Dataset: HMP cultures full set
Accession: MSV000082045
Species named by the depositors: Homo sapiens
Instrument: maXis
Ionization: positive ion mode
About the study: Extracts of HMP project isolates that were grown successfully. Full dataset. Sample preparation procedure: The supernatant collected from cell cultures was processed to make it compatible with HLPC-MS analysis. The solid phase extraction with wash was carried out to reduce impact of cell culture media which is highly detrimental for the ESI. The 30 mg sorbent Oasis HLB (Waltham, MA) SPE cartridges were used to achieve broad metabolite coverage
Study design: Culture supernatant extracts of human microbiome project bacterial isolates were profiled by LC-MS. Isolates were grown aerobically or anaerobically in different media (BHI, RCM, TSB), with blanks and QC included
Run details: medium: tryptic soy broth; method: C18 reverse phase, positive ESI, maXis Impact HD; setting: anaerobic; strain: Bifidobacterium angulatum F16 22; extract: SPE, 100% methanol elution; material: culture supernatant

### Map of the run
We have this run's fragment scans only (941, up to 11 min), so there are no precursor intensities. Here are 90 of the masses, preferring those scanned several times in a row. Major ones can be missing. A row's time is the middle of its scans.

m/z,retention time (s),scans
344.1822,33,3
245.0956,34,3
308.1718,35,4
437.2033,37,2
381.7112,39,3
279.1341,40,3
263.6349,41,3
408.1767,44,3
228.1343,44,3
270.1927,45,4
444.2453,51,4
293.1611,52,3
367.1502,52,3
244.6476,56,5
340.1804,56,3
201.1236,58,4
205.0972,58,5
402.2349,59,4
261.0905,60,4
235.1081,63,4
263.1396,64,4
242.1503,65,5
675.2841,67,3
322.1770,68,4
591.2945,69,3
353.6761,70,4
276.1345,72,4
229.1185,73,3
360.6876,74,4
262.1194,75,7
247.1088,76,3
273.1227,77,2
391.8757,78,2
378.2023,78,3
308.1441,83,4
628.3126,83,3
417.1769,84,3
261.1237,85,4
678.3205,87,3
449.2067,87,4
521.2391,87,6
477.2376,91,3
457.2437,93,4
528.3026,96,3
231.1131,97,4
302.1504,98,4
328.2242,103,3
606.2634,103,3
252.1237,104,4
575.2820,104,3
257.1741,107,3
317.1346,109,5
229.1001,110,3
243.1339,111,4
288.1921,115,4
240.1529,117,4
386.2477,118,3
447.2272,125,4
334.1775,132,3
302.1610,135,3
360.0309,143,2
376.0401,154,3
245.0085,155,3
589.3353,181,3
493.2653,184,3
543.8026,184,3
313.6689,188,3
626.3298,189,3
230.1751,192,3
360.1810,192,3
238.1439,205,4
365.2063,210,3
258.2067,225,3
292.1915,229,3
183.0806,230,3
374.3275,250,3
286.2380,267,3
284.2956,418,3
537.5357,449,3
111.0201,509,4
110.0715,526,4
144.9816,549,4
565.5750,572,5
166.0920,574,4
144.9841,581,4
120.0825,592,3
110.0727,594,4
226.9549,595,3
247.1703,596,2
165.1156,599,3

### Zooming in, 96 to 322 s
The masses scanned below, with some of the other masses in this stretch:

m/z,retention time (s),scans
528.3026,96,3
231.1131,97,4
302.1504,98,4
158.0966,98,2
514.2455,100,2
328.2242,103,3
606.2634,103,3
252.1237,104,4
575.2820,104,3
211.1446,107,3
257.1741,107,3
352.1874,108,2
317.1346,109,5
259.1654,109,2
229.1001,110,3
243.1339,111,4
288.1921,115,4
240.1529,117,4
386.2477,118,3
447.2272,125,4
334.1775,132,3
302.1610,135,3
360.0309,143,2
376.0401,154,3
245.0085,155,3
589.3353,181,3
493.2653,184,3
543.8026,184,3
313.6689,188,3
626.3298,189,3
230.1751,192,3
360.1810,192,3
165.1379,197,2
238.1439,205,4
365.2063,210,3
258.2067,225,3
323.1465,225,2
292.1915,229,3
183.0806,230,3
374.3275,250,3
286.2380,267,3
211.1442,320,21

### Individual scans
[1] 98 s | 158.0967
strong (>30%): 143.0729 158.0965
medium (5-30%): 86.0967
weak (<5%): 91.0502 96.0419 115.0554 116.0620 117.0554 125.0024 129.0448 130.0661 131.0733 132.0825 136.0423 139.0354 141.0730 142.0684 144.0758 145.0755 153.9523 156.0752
Likely formula C11H11N ([M+H]+, ion C11H12N+). This scan alone may not settle the call. Estimated probability 0.92.
Annotated peaks: 158.0965 C11H12N+ (precursor); 143.0729 C10H9N+•; 130.0661 C9H8N+ (loss of C2H4)

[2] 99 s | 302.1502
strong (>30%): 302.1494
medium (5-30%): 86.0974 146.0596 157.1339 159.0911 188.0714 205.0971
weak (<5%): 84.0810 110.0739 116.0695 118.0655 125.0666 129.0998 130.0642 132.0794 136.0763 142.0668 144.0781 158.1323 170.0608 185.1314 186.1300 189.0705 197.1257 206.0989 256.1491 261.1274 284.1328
Tentatively prolyltryptophan, O=C(O)C(Cc1c[nH]c2ccccc12)NC(=O)C1CCCN1 or a related isomer (C16H19N3O3, [M+H]+). Estimated probability 0.50. Class: Carboxylic acids and derivatives.
Ranked candidates for C16H19N3O3 [M+H]+: 0.41 prolyltryptophan, O=C(O)C(Cc1c[nH]c2ccccc12)NC(=O)C1CCCN1; 0.59 something else
Annotated peaks: 302.1494 C16H20N3O3+ (precursor); 205.0971 C11H13N2O2+ (loss of C5H7NO); 189.0705 C15H9+; 188.0714 C11H10NO2+; 185.1314 C14H17+; 170.0608 C11H8NO+; 159.0911 C10H11N2+; 146.0596 C9H8NO+; 136.0763 C8H10NO+; 132.0794 C9H10N+; 130.0642 C9H8N+; 118.0655 C8H8N+; 116.0695 C5H10NO2+; 86.0974 C5H12N+; 84.0810 C5H10N+

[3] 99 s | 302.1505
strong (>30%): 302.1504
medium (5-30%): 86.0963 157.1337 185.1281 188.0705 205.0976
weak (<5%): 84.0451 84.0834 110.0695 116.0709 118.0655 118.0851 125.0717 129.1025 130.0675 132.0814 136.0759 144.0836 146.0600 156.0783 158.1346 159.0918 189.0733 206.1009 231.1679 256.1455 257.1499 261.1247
Tentatively prolyltryptophan, O=C(O)C(Cc1c[nH]c2ccccc12)NC(=O)C1CCCN1 or a related isomer (C16H19N3O3, [M+H]+). Estimated probability 0.51. Class: Carboxylic acids and derivatives.
Ranked candidates for C16H19N3O3 [M+H]+: 0.41 prolyltryptophan, O=C(O)C(Cc1c[nH]c2ccccc12)NC(=O)C1CCCN1; 0.59 something else
Annotated peaks: 302.1504 C16H20N3O3+ (precursor); 256.1455 C15H18N3O+ (loss of CH2O2); 205.0976 C11H13N2O2+ (loss of C5H7NO); 188.0705 C11H10NO2+; 159.0918 C10H11N2+; 146.0600 C9H8NO+; 136.0759 C8H10NO+; 132.0814 C9H10N+; 129.1025 C6H13N2O+; 125.0717 C6H9N2O+; 118.0851 C5H12NO2+; 118.0655 C8H8N+; 116.0709 C5H10NO2+; 86.0963 C5H12N+

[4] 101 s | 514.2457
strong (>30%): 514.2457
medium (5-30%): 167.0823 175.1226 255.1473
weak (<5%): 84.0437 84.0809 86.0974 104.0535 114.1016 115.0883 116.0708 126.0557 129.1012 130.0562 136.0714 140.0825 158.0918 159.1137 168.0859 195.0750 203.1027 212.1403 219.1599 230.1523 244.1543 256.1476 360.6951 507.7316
Likely formula C21H35N7O6S ([M+H]+, ion C21H36N7O6S+). Estimated probability 0.78.
Ranked candidates for C21H35N7O6S [M+H]+: 0.10 CSCCC(NC(=O)C1CCC(=O)N1)C(=O)N1CCCC1C(=O)NC(CCCNC(=N)N)C(=O)O (in silico); 0.90 something else
Annotated peaks: 514.2457 C21H36N7O6S+ (precursor); 256.1476 C12H22N3OS+; 175.1226 C11H15N2+; 167.0823 C8H11N2O2+; 159.1137 C7H15N2O2+; 158.0918 C6H12N3O2+; 140.0825 C6H10N3O+; 136.0714 C3H10N3O3+; 129.1012 C6H13N2O+; 126.0557 C6H8NO2+; 116.0708 C5H10NO2+; 114.1016 C5H12N3+; 104.0535 C4H10NS+; 86.0974 C5H12N+; 84.0809 C5H10N+; 84.0437 C4H6NO+

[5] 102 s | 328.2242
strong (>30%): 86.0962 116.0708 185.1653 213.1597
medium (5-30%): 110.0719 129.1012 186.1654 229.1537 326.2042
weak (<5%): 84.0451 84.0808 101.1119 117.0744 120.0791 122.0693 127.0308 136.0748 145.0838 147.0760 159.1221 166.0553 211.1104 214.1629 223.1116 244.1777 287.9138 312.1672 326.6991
Likely formula C16H29N3O4 ([M+H]+, ion C16H30N3O4+). Estimated probability 0.95. Class: Carboxylic acids and derivatives.
Ranked candidates for C16H29N3O4 [M+H]+: 0.10 Ile-Val-Pro, CCC(C)C(N)C(=O)NC(C(=O)N1CCCC1C(=O)O)C(C)C; 0.08 Val-Ile-Pro, CCC(C)C(NC(=O)C(N)C(C)C)C(=O)N1CCCC1C(=O)O; 0.06 Leu-Val-Pro, CC(C)CC(N)C(=O)NC(C(=O)N1CCCC1C(=O)O)C(C)C; 0.04 Val-Leu-Pro, CC(C)CC(NC(=O)C(N)C(C)C)C(=O)N1CCCC1C(=O)O; 0.72 something else
Annotated peaks: 229.1537 C11H21N2O3+ (loss of C5H9NO); 213.1597 C11H21N2O2+; 185.1653 C10H21N2O+; 129.1012 C6H13N2O+; 116.0708 C5H10NO2+; 110.0719 C5H8N3+; 86.0962 C5H12N+; 84.0808 C5H10N+; 84.0451 C4H6NO+

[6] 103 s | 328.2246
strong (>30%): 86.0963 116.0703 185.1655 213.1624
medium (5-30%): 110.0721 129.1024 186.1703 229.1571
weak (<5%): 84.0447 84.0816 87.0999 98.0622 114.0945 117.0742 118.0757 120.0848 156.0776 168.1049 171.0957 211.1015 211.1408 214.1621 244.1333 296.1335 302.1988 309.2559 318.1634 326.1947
Likely formula C16H29N3O4 ([M+H]+, ion C16H30N3O4+). Estimated probability 0.97. Class: Carboxylic acids and derivatives.
Ranked candidates for C16H29N3O4 [M+H]+: 0.10 Ile-Val-Pro, CCC(C)C(N)C(=O)NC(C(=O)N1CCCC1C(=O)O)C(C)C; 0.08 Val-Ile-Pro, CCC(C)C(NC(=O)C(N)C(C)C)C(=O)N1CCCC1C(=O)O; 0.06 Leu-Val-Pro, CC(C)CC(N)C(=O)NC(C(=O)N1CCCC1C(=O)O)C(C)C; 0.04 Val-Leu-Pro, CC(C)CC(NC(=O)C(N)C(C)C)C(=O)N1CCCC1C(=O)O; 0.72 something else
Annotated peaks: 185.1655 C10H21N2O+; 129.1024 C6H13N2O+; 116.0703 C5H10NO2+; 86.0963 C5H12N+

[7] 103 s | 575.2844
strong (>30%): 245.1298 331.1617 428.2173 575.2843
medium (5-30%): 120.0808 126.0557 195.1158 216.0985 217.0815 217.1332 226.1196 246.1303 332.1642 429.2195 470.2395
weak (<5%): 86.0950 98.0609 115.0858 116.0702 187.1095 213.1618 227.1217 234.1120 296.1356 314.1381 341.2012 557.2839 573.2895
[M+H]+ of C27H38N6O8; probably NC(=O)CCC(NC(=O)C1CCCN1C(=O)C1CCCN1C(=O)C(N)Cc1ccccc1)C(=O)NC(CO)C(=O)O or a near isomer. Estimated probability 0.74. Class: Polypeptides. This scan alone may not settle the call.
Annotated peaks: 575.2843 C27H39N6O8+ (precursor); 470.2395 C24H32N5O5+; 428.2173 C23H30N3O5+; 331.1617 C13H23N4O6+; 245.1298 C14H17N2O2+; 234.1120 C13H16NO3+; 217.1332 C13H17N2O+; 216.0985 C8H14N3O4+; 213.1618 C16H21+; 195.1158 C15H15+; 126.0557 C6H8NO2+; 120.0808 C8H10N+; 116.0702 C5H10NO2+; 115.0858 C5H11N2O+; 98.0609 C5H8NO+

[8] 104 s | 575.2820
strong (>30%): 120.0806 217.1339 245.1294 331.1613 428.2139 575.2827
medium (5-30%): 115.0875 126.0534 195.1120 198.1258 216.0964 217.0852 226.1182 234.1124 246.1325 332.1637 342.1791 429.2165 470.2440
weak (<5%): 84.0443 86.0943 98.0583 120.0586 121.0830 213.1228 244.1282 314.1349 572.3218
[M+H]+ of C27H38N6O8; probably NC(=O)CCC(NC(=O)C1CCCN1C(=O)C1CCCN1C(=O)C(N)Cc1ccccc1)C(=O)NC(CO)C(=O)O or a near isomer. Estimated probability 0.75. Class: Polypeptides.
Annotated peaks: 575.2827 C27H39N6O8+ (precursor); 331.1613 C13H23N4O6+; 314.1349 C13H20N3O6+; 245.1294 C14H17N2O2+; 244.1282 C10H18N3O4+; 234.1124 C13H16NO3+; 226.1182 C10H16N3O3+; 217.1339 C13H17N2O+; 217.0852 C13H13O3+; 213.1228 C10H17N2O3+; 195.1120 C10H15N2O2+; 126.0534 C4H6N4O+•; 120.0806 C8H10N+; 115.0875 C5H11N2O+; 84.0443 C4H6NO+

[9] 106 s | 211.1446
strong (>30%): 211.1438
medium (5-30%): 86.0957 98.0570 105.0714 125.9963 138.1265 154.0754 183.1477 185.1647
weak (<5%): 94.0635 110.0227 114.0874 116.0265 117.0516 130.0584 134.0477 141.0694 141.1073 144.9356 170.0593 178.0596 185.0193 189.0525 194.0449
Tentatively Cyclo(proline-leucine), CC(C)CC1NC(=O)C2CCCN2C1=O or a related isomer (C11H18N2O2, [M+H]+).

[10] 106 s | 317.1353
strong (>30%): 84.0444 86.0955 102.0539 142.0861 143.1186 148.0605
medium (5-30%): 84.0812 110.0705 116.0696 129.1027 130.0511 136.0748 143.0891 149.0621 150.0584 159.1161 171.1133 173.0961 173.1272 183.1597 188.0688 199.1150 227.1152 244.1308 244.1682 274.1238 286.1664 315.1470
Likely formula C13H20N2O7 ([M+H]+, ion C13H21N2O7+). Estimated probability 0.87. Class: Carboxylic acids and derivatives. This scan alone may not settle the call.
Annotated peaks: 173.1272 C8H17N2O2+; 173.0961 C12H13O+; 171.1133 C8H15N2O2+; 159.1161 C12H15+; 148.0605 C5H10NO4+; 143.1186 C7H15N2O+; 142.0861 C7H12NO2+; 136.0748 C8H10NO+; 130.0511 C8H6N2+•; 129.1027 C6H13N2O+; 116.0696 C5H10NO2+; 102.0539 C4H8NO2+; 86.0955 C5H12N+; 84.0812 C5H10N+; 84.0444 C4H6NO+

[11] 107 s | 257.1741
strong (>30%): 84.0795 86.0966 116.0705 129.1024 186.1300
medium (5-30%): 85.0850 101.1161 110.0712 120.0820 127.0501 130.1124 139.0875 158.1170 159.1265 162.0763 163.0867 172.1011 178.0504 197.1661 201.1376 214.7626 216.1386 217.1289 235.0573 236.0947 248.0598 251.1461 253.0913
Small ions: 86.0966 C5H12N+, 84.0795 C5H10N+.

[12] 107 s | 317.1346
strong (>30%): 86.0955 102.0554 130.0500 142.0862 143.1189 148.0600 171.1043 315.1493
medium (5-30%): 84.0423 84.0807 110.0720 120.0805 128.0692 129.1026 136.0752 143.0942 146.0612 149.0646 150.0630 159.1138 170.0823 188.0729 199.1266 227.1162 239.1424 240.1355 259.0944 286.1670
Ion formula probably C13H21N2O7+. Estimated probability 0.58. Class: Carboxylic acids and derivatives.
Annotated peaks: 227.1162 C11H17NO4+•; 171.1043 C12H13N+•; 159.1138 C7H15N2O2+; 148.0600 C5H10NO4+; 143.1189 C7H15N2O+; 142.0862 C7H12NO2+; 136.0752 C8H10NO+; 130.0500 C5H8NO3+; 129.1026 C6H13N2O+; 128.0692 C6H10NO2+; 120.0805 C8H10N+; 102.0554 C4H8NO2+; 86.0955 C5H12N+; 84.0807 C5H10N+

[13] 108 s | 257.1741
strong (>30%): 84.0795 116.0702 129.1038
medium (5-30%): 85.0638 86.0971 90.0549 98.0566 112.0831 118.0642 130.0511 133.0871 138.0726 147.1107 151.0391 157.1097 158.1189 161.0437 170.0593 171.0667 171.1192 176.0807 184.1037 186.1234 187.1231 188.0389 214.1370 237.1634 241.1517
Small ions: 86.0971 C5H12N+, 84.0795 C5H10N+.

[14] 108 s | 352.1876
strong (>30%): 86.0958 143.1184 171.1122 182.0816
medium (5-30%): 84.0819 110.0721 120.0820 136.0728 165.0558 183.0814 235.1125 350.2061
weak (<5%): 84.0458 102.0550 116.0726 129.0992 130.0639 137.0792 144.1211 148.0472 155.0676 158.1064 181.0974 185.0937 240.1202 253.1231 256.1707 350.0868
Tentatively Gly-Leu-Tyr, CC(C)CC(NC(=O)CN)C(=O)NC(Cc1ccc(O)cc1)C(=O)O or a related isomer (C17H25N3O5, [M+H]+). Estimated probability 0.51.
Ranked candidates for C17H25N3O5 [M+H]+: 0.29 Gly-Leu-Tyr, CC(C)CC(NC(=O)CN)C(=O)NC(Cc1ccc(O)cc1)C(=O)O; 0.16 Gly-Ile-Tyr, CCC(C)C(NC(=O)CN)C(=O)NC(Cc1ccc(O)cc1)C(=O)O; 0.55 something else
Annotated peaks: 183.0814 C13H11O+; 182.0816 C9H12NO3+; 171.1122 C8H15N2O2+; 165.0558 C12H7N+•; 143.1184 C7H15N2O+; 130.0639 C9H8N+; 86.0958 C5H12N+; 84.0819 C5H10N+

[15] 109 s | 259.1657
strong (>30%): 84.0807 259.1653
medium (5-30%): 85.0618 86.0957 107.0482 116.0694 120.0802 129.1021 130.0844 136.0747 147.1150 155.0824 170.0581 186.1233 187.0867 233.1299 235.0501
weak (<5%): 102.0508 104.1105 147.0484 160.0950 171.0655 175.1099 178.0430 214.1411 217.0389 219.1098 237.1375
Ion formula probably C12H23N2O4+. Estimated probability 0.53. Class: Carboxylic acids and derivatives.
Ranked candidates for C12H22N2O4 [M+H]+: 0.14 N6-Cyclopentyloxycarbon-yl-lysine (Cyc), NC(CCCCNC(=O)OC1CCCC1)C(=O)O; 0.86 something else
Annotated peaks: 259.1653 C12H23N2O4+ (precursor); 171.0655 C8H11O4+ (loss of C4H12N2); 170.0581 C8H10O4+•; 155.0824 C7H11N2O2+; 136.0747 C8H10NO+; 129.1021 C6H13N2O+; 120.0802 C8H10N+; 116.0694 C5H10NO2+; 107.0482 C7H7O+; 86.0957 C5H12N+; 84.0807 C5H10N+

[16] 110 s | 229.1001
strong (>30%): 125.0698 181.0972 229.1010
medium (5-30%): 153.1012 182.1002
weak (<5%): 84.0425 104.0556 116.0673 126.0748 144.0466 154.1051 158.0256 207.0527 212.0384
Tentatively cyclo(methionylpropyl), CSCCC1NC(=O)C2CCCN2C1=O or a related isomer (C10H16N2O2S, [M+H]+). Estimated probability 0.60.
Annotated peaks: 229.1010 C10H17N2O2S+ (precursor); 181.0972 C9H13N2O2+ (loss of CH4S); 153.1012 C8H13N2O+ (loss of C2H4OS); 125.0698 C6H9N2O+

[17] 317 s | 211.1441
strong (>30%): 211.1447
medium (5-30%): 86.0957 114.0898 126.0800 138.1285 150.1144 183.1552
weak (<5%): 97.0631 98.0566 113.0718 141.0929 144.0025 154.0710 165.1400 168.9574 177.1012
Composition C11H19N2O2+; not identified further. This scan alone may not settle the call.

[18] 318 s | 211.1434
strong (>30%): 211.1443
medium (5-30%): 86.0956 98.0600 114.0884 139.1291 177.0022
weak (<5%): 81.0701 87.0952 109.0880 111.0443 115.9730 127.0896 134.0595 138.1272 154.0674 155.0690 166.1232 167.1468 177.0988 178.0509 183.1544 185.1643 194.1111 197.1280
Likely formula C11H18N2O2 ([M+H]+, ion C11H19N2O2+).

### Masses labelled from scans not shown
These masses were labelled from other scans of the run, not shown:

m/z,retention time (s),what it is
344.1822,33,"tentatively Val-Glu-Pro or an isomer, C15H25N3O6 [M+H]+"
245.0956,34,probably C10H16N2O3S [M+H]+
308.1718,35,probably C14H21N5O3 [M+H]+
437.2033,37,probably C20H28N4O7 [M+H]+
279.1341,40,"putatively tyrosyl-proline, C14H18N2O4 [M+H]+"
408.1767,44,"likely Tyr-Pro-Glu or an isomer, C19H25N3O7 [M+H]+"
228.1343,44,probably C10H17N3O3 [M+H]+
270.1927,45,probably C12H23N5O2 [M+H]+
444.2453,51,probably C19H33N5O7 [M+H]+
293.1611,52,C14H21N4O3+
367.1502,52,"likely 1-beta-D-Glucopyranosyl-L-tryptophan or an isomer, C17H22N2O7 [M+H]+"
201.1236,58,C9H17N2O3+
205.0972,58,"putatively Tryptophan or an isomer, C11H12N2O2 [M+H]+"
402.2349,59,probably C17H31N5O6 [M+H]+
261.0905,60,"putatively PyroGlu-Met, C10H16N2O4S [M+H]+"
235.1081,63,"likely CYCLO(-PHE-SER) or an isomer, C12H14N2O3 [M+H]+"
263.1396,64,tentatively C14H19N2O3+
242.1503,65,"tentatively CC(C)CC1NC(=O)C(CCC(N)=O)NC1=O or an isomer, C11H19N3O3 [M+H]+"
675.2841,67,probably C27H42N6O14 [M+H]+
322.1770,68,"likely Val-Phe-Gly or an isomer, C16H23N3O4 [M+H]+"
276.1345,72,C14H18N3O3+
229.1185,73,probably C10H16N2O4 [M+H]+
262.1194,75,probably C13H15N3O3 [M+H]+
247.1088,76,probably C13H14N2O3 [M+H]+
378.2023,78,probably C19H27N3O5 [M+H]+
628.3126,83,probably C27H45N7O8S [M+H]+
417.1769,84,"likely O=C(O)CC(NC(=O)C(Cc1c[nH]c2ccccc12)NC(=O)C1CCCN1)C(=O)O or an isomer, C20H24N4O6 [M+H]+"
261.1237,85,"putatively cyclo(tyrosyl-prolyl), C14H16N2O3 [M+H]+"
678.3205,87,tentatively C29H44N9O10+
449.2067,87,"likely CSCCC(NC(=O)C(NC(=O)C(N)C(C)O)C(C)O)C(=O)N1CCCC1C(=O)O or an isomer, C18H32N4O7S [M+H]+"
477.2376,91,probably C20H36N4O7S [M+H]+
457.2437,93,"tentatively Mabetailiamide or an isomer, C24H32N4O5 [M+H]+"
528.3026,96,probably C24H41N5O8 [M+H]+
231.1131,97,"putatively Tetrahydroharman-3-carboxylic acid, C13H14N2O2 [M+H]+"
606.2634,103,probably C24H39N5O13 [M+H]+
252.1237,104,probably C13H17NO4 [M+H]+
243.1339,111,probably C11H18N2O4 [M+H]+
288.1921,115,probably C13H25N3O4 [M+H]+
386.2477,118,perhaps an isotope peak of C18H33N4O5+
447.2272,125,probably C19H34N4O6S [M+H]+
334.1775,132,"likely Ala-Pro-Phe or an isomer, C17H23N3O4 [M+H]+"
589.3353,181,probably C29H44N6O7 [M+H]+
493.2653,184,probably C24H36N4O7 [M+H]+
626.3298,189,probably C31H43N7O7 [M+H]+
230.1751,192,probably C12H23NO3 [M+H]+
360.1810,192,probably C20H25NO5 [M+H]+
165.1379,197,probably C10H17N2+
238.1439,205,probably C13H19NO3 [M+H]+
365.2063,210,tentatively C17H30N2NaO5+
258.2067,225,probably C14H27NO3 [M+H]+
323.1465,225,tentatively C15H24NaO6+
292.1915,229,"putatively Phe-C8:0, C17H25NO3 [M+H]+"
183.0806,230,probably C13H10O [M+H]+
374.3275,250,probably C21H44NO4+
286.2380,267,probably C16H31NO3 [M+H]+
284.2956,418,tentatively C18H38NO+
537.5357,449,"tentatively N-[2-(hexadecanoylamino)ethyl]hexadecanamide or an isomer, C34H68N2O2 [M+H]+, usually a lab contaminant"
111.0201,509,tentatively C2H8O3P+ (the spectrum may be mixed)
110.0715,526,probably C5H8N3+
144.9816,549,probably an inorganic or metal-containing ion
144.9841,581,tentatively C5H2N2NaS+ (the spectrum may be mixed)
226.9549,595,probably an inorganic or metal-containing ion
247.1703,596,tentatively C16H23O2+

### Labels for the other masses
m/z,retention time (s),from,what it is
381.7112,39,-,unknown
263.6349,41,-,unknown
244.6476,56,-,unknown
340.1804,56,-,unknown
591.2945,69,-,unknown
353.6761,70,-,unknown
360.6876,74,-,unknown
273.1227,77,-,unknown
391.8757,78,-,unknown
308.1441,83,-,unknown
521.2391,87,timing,probably [2M+H]+ of the molecule that gives 261.1237 (putatively cyclo(tyrosyl-prolyl))
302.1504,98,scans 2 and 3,"tentatively prolyltryptophan or an isomer, C16H19N3O3 [M+H]+"
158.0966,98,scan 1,probably C11H11N [M+H]+
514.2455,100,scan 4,probably C21H35N7O6S [M+H]+
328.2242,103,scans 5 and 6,probably C16H29N3O4 [M+H]+
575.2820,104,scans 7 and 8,"likely NC(=O)CCC(NC(=O)C1CCCN1C(=O)C1CCCN1C(=O)C(N)Cc1ccccc1)C(=O)NC(CO)C(=O)O or an isomer, C27H38N6O8 [M+H]+"
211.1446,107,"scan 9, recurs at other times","tentatively Cyclo(proline-leucine) or an isomer, C11H18N2O2 [M+H]+ (perhaps background, or a peak's tail)"
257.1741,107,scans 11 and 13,unknown
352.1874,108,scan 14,"tentatively Gly-Leu-Tyr or an isomer, C17H25N3O5 [M+H]+"
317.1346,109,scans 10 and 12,probably C13H20N2O7 [M+H]+
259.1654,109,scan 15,tentatively C12H23N2O4+
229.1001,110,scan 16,"tentatively cyclo(methionylpropyl) or an isomer, C10H16N2O2S [M+H]+"
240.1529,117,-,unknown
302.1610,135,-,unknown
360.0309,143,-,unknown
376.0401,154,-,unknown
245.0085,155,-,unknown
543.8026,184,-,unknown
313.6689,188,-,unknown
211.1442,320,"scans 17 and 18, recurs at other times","probably C11H18N2O2 [M+H]+ (perhaps background, or a peak's tail)"
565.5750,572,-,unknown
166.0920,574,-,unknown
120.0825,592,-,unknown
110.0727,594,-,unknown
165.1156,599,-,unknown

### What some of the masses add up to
- At 85 s, 2 masses probably come from one molecule, putatively cyclo(tyrosyl-prolyl) (C14H16N2O3): 261.1237 [M+H]+ and 521.2391 [2M+H]+.